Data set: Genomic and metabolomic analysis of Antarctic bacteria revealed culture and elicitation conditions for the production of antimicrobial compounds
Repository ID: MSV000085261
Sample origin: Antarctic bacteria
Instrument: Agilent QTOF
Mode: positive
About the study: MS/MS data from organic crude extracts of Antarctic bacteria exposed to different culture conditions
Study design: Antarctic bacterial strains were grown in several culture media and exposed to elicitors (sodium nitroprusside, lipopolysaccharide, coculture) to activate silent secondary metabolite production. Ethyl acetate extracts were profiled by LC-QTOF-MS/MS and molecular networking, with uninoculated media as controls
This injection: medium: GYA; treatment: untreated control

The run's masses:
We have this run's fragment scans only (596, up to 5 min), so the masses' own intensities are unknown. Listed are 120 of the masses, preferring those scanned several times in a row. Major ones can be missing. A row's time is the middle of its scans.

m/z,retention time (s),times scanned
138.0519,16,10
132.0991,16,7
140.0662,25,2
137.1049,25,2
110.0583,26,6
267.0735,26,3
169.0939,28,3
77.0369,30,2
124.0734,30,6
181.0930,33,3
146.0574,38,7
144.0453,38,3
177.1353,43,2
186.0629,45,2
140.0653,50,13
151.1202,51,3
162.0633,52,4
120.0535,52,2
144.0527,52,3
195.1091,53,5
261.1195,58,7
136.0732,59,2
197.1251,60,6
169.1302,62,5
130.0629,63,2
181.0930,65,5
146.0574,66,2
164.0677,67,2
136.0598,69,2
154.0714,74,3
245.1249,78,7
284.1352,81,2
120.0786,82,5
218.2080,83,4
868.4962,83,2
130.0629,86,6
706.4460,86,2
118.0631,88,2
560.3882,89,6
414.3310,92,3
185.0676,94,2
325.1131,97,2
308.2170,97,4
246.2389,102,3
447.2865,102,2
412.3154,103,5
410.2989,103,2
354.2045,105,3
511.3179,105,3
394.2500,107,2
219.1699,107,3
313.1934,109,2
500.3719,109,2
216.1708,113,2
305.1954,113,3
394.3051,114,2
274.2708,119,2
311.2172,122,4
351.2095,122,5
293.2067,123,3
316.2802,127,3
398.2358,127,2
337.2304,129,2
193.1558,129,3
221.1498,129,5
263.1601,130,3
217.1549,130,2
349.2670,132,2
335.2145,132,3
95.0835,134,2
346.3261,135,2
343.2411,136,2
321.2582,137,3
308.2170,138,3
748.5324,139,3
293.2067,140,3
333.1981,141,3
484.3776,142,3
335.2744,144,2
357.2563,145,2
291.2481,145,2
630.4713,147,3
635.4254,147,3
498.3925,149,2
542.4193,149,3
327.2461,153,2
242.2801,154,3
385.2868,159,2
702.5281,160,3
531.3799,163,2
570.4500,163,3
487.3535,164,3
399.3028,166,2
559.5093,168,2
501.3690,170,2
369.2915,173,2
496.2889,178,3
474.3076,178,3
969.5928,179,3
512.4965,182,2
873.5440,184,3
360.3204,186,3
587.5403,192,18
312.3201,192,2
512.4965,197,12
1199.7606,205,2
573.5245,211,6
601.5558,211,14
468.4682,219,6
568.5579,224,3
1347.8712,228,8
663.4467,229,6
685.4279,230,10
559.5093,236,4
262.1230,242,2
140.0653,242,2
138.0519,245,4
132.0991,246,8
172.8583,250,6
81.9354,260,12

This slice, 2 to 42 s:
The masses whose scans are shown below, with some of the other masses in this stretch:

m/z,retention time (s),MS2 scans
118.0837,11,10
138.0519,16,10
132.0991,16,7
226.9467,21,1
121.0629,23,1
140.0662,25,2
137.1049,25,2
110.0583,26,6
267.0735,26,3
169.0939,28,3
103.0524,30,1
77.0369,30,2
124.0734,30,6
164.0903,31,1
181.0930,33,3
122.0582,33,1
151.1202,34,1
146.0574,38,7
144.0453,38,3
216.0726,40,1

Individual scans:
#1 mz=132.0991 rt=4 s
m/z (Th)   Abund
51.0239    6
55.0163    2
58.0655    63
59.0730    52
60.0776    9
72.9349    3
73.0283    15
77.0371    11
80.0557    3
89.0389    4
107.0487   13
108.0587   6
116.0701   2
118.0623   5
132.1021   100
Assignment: Fragments with one fitting formula: 58.0655 C3H8N+. No confident formula. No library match.

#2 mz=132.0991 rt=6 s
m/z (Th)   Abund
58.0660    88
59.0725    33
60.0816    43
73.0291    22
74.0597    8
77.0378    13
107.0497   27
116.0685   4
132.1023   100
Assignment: Fragments with one fitting formula: 74.0597 C3H8NO+. No confident formula. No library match.

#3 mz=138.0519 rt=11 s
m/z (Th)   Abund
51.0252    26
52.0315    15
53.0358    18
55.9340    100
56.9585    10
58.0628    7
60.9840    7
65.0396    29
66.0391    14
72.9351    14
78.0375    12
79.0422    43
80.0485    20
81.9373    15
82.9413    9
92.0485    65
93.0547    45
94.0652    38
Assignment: Best ion formula, uncertain: C5H9NNaO2+. A better scan would help confirm this.

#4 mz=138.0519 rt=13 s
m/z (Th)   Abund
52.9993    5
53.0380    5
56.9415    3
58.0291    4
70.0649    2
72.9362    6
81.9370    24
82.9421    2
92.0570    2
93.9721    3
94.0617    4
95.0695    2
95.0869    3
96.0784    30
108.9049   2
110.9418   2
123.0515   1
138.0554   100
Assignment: Mass differences fit CO2 to 94.0617. Fragments with one fitting formula: 70.0649 C4H8N+, 58.0291 C2H4NO+. No confident formula. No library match.

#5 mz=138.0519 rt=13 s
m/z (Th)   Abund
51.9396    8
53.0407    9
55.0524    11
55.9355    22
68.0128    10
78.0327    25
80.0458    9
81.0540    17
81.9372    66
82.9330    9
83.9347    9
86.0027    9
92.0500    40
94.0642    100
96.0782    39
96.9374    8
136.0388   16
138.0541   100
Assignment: Fragments with one fitting formula: 68.0128 C3H2NO+. No confident formula. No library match.

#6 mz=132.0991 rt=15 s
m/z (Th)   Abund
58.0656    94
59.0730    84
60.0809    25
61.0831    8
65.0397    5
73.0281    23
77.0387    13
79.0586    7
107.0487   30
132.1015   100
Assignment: Fragments with one fitting formula: 60.0809 C3H10N+, 58.0656 C3H8N+. No confident formula. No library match.

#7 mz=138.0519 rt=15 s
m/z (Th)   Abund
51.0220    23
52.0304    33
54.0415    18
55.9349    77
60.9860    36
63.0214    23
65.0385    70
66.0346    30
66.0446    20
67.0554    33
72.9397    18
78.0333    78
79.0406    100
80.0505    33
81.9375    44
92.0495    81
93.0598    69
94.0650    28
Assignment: Best ion formula, uncertain: C5H9NNaO2+. A better scan would help confirm this. (p = 0.68).
Peak formulas, by exact mass:
m/z 51.0220 C4H3+
m/z 65.0385 C5H5+
m/z 66.0346 C4H4N+
m/z 67.0554 C5H7+
m/z 78.0333 C5H4N+
m/z 80.0505 C5H6N+

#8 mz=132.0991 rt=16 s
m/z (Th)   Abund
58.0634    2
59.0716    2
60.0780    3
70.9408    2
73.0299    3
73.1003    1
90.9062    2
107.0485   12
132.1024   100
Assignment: Best ion formula, uncertain: C6H14NO2+.

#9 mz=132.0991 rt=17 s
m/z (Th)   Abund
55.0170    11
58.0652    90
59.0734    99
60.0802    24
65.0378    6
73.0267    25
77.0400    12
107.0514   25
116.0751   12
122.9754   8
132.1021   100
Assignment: Mass differences fit C3H9N to 73.0267. Fragments with one fitting formula: 73.0267 C3H5O2+, 60.0802 C3H10N+, 58.0652 C3H8N+. No confident formula. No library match.

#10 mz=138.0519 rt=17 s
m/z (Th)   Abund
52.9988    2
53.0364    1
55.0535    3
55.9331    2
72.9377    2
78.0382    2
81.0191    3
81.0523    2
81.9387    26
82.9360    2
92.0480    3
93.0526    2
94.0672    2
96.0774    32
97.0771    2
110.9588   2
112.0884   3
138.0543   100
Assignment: Best ion formula, uncertain: C7H8NO2+.

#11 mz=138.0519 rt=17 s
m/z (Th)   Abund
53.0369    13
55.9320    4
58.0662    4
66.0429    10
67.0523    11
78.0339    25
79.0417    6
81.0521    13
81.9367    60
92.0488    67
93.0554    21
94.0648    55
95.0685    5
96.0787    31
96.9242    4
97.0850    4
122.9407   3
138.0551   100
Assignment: Fragments with one fitting formula: 58.0662 C3H8N+. No confident formula. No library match.

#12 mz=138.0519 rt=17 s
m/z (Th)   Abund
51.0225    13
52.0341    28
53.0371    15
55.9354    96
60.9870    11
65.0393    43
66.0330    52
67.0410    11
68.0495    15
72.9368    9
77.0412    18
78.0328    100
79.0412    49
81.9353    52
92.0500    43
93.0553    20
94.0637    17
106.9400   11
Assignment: Best ion formula, uncertain: C5H9NNaO2+. A better scan would help confirm this. (p = 0.69).
Peak formulas, by exact mass:
m/z 51.0225 C4H3+
m/z 65.0393 C5H5+
m/z 66.0330 C4H4N+
m/z 68.0495 C4H6N+
m/z 94.0637 C4H9NNa+

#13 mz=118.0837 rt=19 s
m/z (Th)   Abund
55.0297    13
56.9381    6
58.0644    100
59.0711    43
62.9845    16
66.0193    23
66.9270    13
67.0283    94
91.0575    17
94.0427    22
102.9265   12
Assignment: Fragments with one fitting formula: 58.0644 C3H8N+. No confident formula. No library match.

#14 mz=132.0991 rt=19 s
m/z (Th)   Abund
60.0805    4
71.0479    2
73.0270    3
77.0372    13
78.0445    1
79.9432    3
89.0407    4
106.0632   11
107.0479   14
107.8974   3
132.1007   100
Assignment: Mass differences fit C3H9N to 73.0270. Fragments with one fitting formula: 73.0270 C3H5O2+, 60.0805 C3H10N+. No confident formula. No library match.

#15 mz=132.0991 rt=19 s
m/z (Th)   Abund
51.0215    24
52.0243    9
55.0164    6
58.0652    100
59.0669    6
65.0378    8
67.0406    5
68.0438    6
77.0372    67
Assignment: C6H14NO2+; most likely C6H13NO2 as [M+H]+. No structure assigned. (p = 0.86).
Peak formulas, by exact mass:
m/z 51.0215 C4H3+
m/z 55.0164 C3H3O+
m/z 58.0652 C3H8N+
m/z 65.0378 C5H5+
Chance of each structure for C6H13NO2 [M+H]+:
0.10 Alanine betaine, CC(C(=O)[O-])[N+](C)(C)C
0.90 something else

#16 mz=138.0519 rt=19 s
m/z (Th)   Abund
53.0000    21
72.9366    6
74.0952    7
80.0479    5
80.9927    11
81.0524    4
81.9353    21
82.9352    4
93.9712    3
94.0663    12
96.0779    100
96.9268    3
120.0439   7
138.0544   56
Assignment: Best ion formula, uncertain: C7H8NO2+. Some main peaks are unassigned, so the spectrum may be mixed.

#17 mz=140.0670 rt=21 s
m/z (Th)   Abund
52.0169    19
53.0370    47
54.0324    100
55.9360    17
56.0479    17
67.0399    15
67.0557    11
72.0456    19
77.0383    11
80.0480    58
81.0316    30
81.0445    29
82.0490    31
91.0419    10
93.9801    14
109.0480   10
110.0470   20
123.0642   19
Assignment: Best ion formula, uncertain: C5H11NNaO2+. This ion alone may not settle the call. (p = 0.75).
Peak formulas, by exact mass:
m/z 56.0479 C3H6N+
m/z 72.0456 C3H6NO+

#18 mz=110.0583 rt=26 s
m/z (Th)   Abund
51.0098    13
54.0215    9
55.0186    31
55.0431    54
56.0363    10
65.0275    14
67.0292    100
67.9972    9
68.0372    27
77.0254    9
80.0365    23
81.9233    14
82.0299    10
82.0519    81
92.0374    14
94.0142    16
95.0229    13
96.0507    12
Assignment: Fragments with one fitting formula: 67.0292 C3H3N2+. No confident formula. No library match.

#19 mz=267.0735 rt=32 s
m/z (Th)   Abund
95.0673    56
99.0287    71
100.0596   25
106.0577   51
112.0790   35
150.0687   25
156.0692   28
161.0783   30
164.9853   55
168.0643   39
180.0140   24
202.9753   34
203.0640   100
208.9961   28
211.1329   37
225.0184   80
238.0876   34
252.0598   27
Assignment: Best ion formula, uncertain: C10H16N2NaO3S+. A better scan would help confirm this. Some main peaks are unassigned, so the spectrum may be mixed.

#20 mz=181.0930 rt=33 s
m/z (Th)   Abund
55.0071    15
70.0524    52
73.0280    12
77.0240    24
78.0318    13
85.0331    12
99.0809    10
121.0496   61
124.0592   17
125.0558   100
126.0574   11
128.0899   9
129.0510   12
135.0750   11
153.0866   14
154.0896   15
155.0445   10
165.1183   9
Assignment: Fragments with one fitting formula: 73.0280 C3H5O2+. Ranked ion formulas (unconfirmed): C4H13N4O4+, score 0.12. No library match.

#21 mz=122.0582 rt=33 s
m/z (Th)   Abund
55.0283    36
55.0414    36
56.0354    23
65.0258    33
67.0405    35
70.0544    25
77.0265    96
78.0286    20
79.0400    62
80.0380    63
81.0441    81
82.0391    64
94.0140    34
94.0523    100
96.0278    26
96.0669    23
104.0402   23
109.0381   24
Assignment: Best ion formula, uncertain: C7H8NO+. A better scan would help confirm this. Some main peaks are unassigned, so the spectrum may be mixed.

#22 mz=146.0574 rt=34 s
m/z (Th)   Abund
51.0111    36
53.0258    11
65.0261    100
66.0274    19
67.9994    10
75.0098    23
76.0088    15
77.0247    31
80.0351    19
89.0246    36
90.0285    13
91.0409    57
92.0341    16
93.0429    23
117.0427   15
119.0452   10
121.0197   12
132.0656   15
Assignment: Best ion formula, uncertain: C7H9NNaO+. This ion alone may not settle the call. (p = 0.80).
Peak formulas, by exact mass:
m/z 119.0452 C6H8NaO+

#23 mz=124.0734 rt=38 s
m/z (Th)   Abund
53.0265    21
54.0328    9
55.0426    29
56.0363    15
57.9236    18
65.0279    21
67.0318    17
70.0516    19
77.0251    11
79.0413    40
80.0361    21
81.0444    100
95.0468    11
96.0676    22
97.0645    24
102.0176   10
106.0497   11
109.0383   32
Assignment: No confident formula. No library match.

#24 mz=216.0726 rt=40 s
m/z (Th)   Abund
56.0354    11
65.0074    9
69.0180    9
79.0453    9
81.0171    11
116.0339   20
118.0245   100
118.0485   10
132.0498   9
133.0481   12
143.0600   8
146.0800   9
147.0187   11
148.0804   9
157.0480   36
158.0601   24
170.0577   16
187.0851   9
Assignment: Fragments with one fitting formula: 146.0800 C6H12NO3+. No confident formula. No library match.

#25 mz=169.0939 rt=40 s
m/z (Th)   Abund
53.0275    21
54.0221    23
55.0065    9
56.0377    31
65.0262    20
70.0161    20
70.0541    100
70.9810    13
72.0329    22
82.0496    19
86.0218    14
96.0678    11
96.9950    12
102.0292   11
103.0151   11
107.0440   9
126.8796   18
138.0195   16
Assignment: Fragments with one fitting formula: 86.0218 C3H4NO2+. No confident formula. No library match.

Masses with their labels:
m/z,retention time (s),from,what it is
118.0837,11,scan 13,not assigned
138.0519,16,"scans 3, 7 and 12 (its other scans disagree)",tentatively C5H9NNaO2+
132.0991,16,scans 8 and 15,probably C6H13NO2 [M+H]+
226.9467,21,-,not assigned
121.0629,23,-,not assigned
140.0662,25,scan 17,tentatively C5H11NNaO2+
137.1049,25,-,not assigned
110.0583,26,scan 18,not assigned
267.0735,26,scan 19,tentatively C10H16N2NaO3S+ (the spectrum may be mixed)
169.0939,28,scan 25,not assigned
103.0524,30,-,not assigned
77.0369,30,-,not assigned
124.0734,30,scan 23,not assigned
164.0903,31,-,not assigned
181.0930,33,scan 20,not assigned
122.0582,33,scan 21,tentatively C7H8NO+ (the spectrum may be mixed)
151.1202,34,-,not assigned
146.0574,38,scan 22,tentatively C7H9NNaO+
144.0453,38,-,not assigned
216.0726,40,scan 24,not assigned